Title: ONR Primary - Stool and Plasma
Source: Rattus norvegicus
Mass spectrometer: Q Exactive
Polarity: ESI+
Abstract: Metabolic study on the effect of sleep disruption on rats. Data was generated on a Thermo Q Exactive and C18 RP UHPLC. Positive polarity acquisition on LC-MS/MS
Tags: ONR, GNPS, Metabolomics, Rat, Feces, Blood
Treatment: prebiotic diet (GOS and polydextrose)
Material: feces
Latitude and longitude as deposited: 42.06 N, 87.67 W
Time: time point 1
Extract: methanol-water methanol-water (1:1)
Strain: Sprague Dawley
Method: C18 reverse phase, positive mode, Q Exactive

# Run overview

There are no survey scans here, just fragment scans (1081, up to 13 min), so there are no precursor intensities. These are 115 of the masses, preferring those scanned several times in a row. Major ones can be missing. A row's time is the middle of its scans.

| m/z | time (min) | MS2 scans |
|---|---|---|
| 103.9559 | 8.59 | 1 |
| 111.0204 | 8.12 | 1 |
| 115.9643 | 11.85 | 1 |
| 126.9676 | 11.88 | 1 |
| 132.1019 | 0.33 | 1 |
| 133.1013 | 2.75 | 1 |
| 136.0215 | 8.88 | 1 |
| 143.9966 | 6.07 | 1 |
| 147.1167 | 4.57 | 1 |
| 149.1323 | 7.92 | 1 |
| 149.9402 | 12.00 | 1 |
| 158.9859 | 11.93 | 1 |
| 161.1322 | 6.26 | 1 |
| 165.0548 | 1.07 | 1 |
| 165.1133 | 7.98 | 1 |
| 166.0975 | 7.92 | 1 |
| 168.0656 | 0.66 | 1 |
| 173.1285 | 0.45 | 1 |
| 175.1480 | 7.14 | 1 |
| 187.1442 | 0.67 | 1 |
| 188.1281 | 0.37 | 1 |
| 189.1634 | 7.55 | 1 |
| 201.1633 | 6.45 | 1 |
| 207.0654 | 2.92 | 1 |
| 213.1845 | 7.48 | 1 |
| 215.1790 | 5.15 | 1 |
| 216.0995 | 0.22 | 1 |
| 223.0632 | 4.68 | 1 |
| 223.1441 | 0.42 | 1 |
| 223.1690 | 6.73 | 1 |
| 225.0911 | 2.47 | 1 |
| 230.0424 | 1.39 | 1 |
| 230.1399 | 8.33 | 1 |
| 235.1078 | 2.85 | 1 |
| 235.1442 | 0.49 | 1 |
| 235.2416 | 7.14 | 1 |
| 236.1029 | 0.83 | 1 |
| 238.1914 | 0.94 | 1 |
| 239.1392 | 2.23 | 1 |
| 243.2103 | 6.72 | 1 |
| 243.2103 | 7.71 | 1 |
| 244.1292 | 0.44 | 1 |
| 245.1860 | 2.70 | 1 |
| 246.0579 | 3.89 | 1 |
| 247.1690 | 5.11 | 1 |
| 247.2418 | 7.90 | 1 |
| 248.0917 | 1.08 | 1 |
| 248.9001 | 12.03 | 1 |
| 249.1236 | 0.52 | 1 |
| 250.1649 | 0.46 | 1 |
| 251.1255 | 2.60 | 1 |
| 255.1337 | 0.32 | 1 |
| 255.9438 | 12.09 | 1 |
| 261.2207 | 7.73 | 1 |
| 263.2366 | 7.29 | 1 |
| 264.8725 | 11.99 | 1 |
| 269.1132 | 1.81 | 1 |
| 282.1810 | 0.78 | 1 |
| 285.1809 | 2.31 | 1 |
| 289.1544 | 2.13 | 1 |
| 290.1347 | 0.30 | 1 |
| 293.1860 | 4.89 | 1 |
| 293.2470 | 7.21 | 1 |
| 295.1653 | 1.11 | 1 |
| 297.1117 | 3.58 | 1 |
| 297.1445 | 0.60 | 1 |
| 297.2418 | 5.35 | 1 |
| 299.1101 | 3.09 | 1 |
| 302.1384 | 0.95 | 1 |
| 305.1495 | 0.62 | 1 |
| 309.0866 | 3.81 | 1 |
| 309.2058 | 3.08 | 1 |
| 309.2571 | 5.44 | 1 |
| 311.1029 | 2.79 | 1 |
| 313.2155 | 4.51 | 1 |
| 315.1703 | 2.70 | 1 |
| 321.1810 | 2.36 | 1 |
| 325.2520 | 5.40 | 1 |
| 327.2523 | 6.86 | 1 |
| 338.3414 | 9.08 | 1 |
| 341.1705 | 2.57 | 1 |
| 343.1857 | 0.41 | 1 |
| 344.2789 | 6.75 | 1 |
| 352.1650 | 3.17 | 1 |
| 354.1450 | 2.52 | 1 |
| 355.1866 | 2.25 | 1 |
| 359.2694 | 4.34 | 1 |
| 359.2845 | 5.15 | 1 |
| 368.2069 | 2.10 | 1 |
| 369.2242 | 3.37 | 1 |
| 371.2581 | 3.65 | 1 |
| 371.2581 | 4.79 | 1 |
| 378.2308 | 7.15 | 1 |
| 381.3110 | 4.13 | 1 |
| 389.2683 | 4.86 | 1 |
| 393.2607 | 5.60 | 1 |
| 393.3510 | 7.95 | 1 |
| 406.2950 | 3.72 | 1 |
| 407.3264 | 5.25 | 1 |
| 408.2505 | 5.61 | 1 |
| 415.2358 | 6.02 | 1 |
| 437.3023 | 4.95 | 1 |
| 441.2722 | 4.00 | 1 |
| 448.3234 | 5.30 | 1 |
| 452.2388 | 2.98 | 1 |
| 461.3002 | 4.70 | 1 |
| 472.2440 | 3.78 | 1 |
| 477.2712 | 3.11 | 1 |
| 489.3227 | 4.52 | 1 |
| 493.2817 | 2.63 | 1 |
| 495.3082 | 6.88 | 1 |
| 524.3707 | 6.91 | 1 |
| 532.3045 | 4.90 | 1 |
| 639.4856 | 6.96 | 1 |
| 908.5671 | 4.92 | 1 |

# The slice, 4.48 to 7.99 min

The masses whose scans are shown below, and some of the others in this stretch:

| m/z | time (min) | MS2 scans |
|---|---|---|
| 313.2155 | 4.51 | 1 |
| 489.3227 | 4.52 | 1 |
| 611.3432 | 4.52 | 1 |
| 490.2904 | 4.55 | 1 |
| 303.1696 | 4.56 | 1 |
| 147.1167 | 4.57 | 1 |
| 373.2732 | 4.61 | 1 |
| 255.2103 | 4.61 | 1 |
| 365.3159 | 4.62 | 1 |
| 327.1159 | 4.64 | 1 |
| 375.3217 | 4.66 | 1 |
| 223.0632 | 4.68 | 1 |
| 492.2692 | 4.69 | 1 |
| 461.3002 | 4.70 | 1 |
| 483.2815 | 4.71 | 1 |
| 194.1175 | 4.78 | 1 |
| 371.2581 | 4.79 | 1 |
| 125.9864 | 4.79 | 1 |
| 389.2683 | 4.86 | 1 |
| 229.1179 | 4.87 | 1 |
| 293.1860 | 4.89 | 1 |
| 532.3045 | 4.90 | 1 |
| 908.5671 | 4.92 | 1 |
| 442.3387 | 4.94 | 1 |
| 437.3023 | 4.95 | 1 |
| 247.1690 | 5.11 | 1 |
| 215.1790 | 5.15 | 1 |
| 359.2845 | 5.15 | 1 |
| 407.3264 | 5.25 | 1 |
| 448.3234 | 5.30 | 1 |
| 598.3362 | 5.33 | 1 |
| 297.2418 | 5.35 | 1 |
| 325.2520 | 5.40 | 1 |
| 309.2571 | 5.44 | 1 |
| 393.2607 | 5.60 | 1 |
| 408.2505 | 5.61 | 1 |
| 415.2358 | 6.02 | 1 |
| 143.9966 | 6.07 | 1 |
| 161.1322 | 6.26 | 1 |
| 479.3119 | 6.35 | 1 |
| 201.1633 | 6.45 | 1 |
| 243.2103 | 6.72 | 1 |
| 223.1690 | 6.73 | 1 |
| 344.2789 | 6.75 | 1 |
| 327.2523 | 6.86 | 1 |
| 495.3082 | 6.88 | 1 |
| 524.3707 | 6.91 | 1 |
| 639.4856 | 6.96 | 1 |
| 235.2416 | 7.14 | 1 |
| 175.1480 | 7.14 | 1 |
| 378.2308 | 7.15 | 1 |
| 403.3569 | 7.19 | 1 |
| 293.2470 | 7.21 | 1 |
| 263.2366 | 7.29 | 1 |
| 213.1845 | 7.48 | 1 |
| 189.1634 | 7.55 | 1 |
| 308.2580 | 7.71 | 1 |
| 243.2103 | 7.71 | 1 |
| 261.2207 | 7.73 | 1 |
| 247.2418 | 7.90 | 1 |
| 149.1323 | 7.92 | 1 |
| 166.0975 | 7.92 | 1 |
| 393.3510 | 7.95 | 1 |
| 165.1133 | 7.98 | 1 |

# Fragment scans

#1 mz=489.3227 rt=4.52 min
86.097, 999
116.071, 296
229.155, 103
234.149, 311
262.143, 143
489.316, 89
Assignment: Small ions: 116.071 C5H10NO2+, 86.097 C5H12N+. Formula: undetermined. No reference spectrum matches.

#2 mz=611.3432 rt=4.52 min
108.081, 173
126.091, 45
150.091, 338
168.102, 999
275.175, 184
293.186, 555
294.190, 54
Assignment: Best ion formula, uncertain: C33H47N4O7+. Estimated probability 0.83. Class: Tetrapyrroles and derivatives. A better scan would help confirm this.
Fragment ions: 108.081: C7H10N+; 126.091: C7H12NO+; 150.091: C9H12NO+; 168.102: C9H14NO2+; 275.175: C16H23N2O2+; 293.186: C16H25N2O3+

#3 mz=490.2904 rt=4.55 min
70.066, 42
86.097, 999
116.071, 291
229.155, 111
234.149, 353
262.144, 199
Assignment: Best ion formula, uncertain: C26H40N3O6+. Estimated probability 0.86. Class: Carboxylic acids and derivatives.
Fragment ions: 70.066: C4H8N+; 86.097: C5H12N+; 116.071: C5H10NO2+; 229.155: C11H21N2O3+; 234.149: C14H20NO2+; 262.144: C15H20NO3+

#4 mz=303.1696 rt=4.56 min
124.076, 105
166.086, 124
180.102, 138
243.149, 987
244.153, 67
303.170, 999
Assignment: Tentatively CCC1=C(C)C(=O)NC1=Cc1[nH]c(C)c(CCC(=O)O)c1C or a related isomer (C17H22N2O3, [M+H]+). Estimated probability 0.52. Class: Tetrapyrroles and derivatives.
Fragment ions: 124.076: C7H10NO+; 166.086: C9H12NO2+; 180.102: C10H14NO2+; 243.149: C15H19N2O+; 303.170: C17H23N2O3+ precursor
Possible structures for C17H22N2O3 [M+H]+ (probability): 0.29 CCC1=C(C)C(=O)NC1=Cc1[nH]c(C)c(CCC(=O)O)c1C; 0.05 CCC1=C(CC)C(=Cc2[nH]cc(CCC(=O)O)c2C)NC1=O; 0.04 CCC1=C(C)C(=O)NC1=Cc1cc(C)c(CCCC(=O)O)[nH]1; 0.62 not listed

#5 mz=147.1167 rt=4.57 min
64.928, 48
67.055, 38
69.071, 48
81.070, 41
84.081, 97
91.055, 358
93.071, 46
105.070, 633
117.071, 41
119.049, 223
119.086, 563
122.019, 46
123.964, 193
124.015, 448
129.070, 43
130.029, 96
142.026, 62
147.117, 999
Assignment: Precursor loses C2H4 to 119.086, C3H6 to 105.070, C4H8 to 91.055. Small ions: 119.086 C9H11+, 105.070 C8H9+, 93.071 C7H9+, 91.055 C7H7+, 81.070 C6H9+, 69.071 C5H9+, 67.055 C5H7+. Formula: undetermined. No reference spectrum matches.

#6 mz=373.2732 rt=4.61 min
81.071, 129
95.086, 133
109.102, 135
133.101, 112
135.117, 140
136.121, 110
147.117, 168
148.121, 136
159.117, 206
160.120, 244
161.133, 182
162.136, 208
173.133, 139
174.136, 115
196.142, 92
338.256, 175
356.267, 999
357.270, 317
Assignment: Best ion formula, uncertain: C24H37O3+. Some main peaks are unassigned, so the spectrum may be mixed.

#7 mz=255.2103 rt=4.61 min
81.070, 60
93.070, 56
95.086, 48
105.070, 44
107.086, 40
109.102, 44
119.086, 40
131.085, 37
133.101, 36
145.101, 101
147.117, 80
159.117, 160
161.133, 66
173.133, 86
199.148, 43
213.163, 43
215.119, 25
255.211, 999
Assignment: Precursor loses C3H6 to 213.163, C4H8 to 199.148. Small ions: 173.133 C13H17+, 161.133 C12H17+, 159.117 C12H15+, 147.117 C11H15+, 145.101 C11H13+, 133.101 C10H13+, 131.085 C10H11+, 119.086 C9H11+, 109.102 C8H13+, 107.086 C8H11+, 105.070 C8H9+, 95.086 C7H11+, 93.070 C7H9+, 81.070 C6H9+. Formula: undetermined. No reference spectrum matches.

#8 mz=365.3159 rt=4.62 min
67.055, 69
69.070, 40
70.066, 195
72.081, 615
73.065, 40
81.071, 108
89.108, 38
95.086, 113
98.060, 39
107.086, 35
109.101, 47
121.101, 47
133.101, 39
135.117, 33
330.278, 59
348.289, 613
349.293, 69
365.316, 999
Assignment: Tentatively the lipid FA 18:3;O amide of putrescine (C22H40N2O2, [M+H]+). Estimated probability 0.85.
Fragment ions: 67.055: C5H7+; 69.070: C5H9+; 70.066: C4H8N+; 72.081: C4H10N+; 73.065: C4H9O+; 81.071: C6H9+; 89.108: C4H13N2+; 95.086: C7H11+; 98.060: C5H8NO+; 107.086: C8H11+; 109.101: C8H13+; 121.101: C9H13+; 133.101: C10H13+; 135.117: C10H15+; 348.289: C22H38NO2+; 365.316: C22H41N2O2+ precursor

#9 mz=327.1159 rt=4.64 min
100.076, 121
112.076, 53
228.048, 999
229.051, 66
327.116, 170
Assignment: Formula candidates: C18H19N2O2S+ 0.66; C12H20N2NaO7+ 0.11. The first would be C18H18N2O2S as [M+H]+. Under C18H19N2O2S+: assigned product ions: 228.048 C13H10NOS+, 112.076 C6H10NO+, 100.076 C5H10NO+. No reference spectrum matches.

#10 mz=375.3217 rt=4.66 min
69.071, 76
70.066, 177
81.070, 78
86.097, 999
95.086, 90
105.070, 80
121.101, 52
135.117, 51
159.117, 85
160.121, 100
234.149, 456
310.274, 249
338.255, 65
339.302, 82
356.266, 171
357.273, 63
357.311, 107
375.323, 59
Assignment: Best ion formula, uncertain: C20H43N2O4+. A better scan would help confirm this. Estimated probability 0.71.
Fragment ions: 69.071: C5H9+; 70.066: C4H8N+; 81.070: C6H9+; 86.097: C5H12N+; 95.086: C7H11+; 105.070: C8H9+; 121.101: C9H13+; 135.117: C10H15+; 159.117: C12H15+; 310.274: C19H36NO2+; 339.302: C20H39N2O2+; 357.311: C20H41N2O3+; 375.323: C20H43N2O4+ precursor

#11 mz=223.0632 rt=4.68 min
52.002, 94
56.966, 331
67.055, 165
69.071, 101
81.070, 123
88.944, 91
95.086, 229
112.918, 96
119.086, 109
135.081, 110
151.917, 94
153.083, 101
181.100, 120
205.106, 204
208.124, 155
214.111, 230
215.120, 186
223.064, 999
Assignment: Small ions: 135.081 C9H11O+, 119.086 C9H11+, 95.086 C7H11+, 81.070 C6H9+, 69.071 C5H9+, 67.055 C5H7+. Formula: undetermined. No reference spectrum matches.

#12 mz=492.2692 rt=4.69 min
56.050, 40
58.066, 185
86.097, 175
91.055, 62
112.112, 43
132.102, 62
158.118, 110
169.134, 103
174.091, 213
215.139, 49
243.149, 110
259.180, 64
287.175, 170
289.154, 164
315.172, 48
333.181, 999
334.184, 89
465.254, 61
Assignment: Best ion formula, uncertain: C25H38N3O7+. Estimated probability 0.52.
Fragment ions: 56.050: C3H6N+; 58.066: C3H8N+; 86.097: C5H12N+; 91.055: C7H7+; 112.112: C7H14N+; 132.102: C6H14NO2+; 158.118: C8H16NO2+; 169.134: C9H17N2O+; 174.091: C11H12NO+; 215.139: C10H19N2O3+; 243.149: C15H19N2O+; 259.180: C16H23N2O+; 287.175: C17H23N2O2+; 289.154: C16H21N2O3+; 333.181: C18H25N2O4+

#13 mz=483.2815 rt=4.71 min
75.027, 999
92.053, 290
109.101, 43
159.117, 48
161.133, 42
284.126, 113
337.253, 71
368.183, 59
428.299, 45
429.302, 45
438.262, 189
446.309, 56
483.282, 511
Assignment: The ion is C26H40N2NaO5+. Another ion of the same compound would help confirm this. Some main peaks are unassigned, so the spectrum may be mixed.

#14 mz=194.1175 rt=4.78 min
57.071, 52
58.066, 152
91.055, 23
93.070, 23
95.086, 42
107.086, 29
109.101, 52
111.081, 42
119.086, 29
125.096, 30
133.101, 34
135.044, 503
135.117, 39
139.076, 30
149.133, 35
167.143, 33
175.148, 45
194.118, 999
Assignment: Ion C11H16NO2+, likely [M]+ of C11H16NO2; structure open. Estimated probability 0.79.
Fragment ions: 57.071: C4H9+; 58.066: C3H8N+; 91.055: C7H7+; 93.070: C7H9+; 95.086: C7H11+; 107.086: C8H11+; 109.101: C8H13+; 111.081: C7H11O+; 119.086: C9H11+; 125.096: C8H13O+; 133.101: C10H13+; 135.044: C8H7O2+; 135.117: C10H15+; 139.076: C8H11O2+; 194.118: C11H16NO2+ precursor
Possible structures for C11H16NO2 [M]+ (probability): 0.46 (4-carboxyphenyl)methyl-trimethylazanium, C[N+](C)(C)Cc1ccc(C(=O)O)cc1; 0.54 not listed

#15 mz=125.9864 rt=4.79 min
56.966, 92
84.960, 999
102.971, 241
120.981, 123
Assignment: Reads as calcium adduct ion (CaC3H4NO2+). Estimated probability 0.65.

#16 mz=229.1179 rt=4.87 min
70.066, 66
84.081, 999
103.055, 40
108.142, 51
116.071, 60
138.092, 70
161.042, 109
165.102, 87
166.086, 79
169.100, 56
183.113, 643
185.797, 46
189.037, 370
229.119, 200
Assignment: Ion C10H17N2O4+, likely [M+H]+ of C10H16N2O4; structure open. Estimated probability 0.89. Class: Carboxylic acids and derivatives.
Fragment ions: 70.066: C4H8N+; 84.081: C5H10N+; 103.055: C8H7+; 116.071: C5H10NO2+; 138.092: C8H12NO+; 165.102: C9H13N2O+; 166.086: C9H12NO2+; 183.113: C9H15N2O2+; 229.119: C10H17N2O4+ precursor
Possible structures for C10H16N2O4 [M+H]+ (probability): 0.13 2-amino-6-{[(prop-2-yn-1-yloxy)carbonyl]amino}hexanoic acid, C#CCOC(=O)NCCCCC(N)C(=O)O; 0.06 2-amino-6-(2,5-dioxopyrrolidin-1-yl)hexanoic acid, NC(CCCCN1C(=O)CCC1=O)C(=O)O; 0.81 not listed

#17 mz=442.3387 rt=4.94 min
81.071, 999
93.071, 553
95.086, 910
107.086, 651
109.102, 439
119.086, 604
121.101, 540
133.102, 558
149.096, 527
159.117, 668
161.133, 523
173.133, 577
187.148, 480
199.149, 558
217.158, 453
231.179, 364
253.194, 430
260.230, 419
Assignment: Best ion formula, uncertain: C29H45O3+. The selected precursor is its M+1 isotope peak. Estimated probability 0.84.

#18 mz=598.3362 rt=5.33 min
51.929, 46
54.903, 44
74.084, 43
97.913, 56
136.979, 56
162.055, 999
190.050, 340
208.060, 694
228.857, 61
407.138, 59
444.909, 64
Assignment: Formula candidates: C27H53NO11P+ 0.19. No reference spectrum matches.

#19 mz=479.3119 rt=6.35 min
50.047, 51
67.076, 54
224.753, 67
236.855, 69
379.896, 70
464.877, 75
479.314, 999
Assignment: The ion is C29H44NaO4+. Another ion of the same compound would help confirm this.

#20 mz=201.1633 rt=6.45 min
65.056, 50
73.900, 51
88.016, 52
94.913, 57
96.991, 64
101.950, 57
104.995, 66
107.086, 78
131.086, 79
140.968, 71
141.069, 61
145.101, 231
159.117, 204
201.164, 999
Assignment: The ion is C15H21+. Estimated probability 0.98.
Fragment ions: 107.086: C8H11+; 131.086: C10H11+; 145.101: C11H13+; 159.117: C12H15+; 201.164: C15H21+ precursor

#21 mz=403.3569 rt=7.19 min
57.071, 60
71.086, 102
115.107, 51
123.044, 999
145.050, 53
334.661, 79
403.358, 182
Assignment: Best ion formula, uncertain: C27H47O2+. A better scan would help confirm this. Estimated probability 0.89.
Fragment ions: 57.071: C4H9+; 71.086: C5H11+; 123.044: C7H7O2+; 403.358: C27H47O2+ precursor
Possible structures for C27H46O2 [M+H]+ (probability): 0.09 2-octyldodecyl benzoate, CCCCCCCCCCC(CCCCCCCC)COC(=O)c1ccccc1; 0.06 icosyl benzoate, CCCCCCCCCCCCCCCCCCCCOC(=O)c1ccccc1; 0.04 3-henicos-1-enylbenzene-1,2-diol, CCCCCCCCCCCCCCCCCCCC=Cc1cccc(O)c1O; 0.81 not listed

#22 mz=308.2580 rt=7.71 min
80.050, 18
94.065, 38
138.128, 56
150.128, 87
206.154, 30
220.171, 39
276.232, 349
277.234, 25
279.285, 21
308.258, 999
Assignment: Ion C19H34NO2+, likely [M+H]+ of C19H33NO2; structure open. Estimated probability 0.98. Class: Fatty Acyls.
Fragment ions: 80.050: C5H6N+; 94.065: C6H8N+; 138.128: C9H16N+; 150.128: C10H16N+; 206.154: C13H20NO+; 220.171: C14H22NO+; 276.232: C18H30NO+; 308.258: C19H34NO2+ precursor
Possible structures for C19H33NO2 [M+H]+ (probability): 0.35 methyl 9-(5-pentyl-1H-pyrrol-2-yl)nonanoate, CCCCCc1ccc(CCCCCCCCC(=O)OC)[nH]1; 0.03 CCCCCc1cc(CCCCCCCCC(=O)OC)c[nH]1 (in silico); 0.62 not listed

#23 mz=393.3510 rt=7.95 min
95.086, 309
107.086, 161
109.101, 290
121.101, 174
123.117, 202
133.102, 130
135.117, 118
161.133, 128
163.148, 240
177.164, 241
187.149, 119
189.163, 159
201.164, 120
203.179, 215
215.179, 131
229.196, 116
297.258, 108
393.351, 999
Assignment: The ion is C29H45+. Estimated probability 1.00.
Fragment ions: 95.086: C7H11+; 107.086: C8H11+; 109.101: C8H13+; 121.101: C9H13+; 123.117: C9H15+; 133.102: C10H13+; 135.117: C10H15+; 161.133: C12H17+; 163.148: C12H19+; 177.164: C13H21+; 187.149: C14H19+; 189.163: C14H21+; 201.164: C15H21+; 203.179: C15H23+; 229.196: C17H25+; 297.258: C22H33+; 393.351: C29H45+ precursor

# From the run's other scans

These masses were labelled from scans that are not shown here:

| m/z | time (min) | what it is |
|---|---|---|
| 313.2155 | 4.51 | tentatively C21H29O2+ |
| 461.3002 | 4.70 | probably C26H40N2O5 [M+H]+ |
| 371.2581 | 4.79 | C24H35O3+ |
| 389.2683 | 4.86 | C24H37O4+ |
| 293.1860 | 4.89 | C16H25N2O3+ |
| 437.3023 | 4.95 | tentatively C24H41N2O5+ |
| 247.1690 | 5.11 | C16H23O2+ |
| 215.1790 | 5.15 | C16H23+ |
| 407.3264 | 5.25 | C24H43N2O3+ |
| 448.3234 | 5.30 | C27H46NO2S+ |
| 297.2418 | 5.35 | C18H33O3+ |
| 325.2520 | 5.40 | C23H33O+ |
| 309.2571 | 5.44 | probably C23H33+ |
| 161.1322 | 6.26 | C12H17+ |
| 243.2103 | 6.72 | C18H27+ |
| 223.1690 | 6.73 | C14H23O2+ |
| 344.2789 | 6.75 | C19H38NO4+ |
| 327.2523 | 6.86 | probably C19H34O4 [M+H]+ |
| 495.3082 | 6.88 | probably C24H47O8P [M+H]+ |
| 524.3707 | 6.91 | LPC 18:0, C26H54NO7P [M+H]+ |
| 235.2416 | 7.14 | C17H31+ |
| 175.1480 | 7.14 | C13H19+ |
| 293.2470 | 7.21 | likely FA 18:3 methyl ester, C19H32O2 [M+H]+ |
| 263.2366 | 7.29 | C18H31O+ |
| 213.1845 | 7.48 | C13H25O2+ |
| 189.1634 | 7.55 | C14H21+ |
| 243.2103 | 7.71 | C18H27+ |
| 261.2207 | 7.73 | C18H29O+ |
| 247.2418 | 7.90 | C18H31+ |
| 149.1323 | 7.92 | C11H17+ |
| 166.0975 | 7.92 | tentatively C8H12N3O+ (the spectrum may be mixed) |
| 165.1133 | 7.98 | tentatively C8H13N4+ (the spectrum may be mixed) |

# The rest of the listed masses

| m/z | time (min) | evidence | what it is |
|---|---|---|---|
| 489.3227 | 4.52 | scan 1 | unassigned |
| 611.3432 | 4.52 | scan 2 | tentatively C33H47N4O7+ |
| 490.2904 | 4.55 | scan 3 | tentatively C26H40N3O6+ |
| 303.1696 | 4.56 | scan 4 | tentatively CCC1=C(C)C(=O)NC1=Cc1[nH]c(C)c(CCC(=O)O)c1C or an isomer, C17H22N2O3 [M+H]+ |
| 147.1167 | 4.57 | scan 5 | unassigned |
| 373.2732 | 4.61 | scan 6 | tentatively C24H37O3+ (the spectrum may be mixed) |
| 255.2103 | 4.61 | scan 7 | unassigned |
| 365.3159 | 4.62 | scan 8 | tentatively FA 18:3;O amide of putrescine, C22H40N2O2 [M+H]+ |
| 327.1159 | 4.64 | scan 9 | unassigned |
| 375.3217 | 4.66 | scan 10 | tentatively C20H43N2O4+ |
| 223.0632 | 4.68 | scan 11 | unassigned |
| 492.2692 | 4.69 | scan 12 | tentatively C25H38N3O7+ |
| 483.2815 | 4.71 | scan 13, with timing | probably [M+Na]+ of the molecule that gives 461.3002 (C26H40N2O5) |
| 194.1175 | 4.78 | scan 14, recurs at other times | probably C11H16NO2 [M]+ (perhaps background, or a peak's tail) |
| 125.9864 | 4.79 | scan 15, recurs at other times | probably a calcium adduct ion (perhaps background, or a peak's tail) |
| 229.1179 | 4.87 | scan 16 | probably C10H16N2O4 [M+H]+ |
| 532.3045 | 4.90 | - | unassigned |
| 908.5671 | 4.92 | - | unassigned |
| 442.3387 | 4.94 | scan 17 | perhaps an isotope peak of C29H45O3+ |
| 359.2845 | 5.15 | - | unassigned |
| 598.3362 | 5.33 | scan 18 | unassigned |
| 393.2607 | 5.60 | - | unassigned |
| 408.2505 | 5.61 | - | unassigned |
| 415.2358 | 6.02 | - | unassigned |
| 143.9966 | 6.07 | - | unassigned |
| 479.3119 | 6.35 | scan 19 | probably C29H44NaO4+ |
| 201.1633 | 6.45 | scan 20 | C15H21+ |
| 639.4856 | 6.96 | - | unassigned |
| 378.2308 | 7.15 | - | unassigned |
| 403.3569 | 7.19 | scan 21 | tentatively C27H47O2+ |
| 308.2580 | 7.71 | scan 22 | probably C19H33NO2 [M+H]+ |
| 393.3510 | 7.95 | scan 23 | C29H45+ |

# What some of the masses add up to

- At 4.70 min, 2 masses probably come from one molecule, C26H40N2O5: 461.3002 [M+H]+ and 483.2815 [M+Na]+.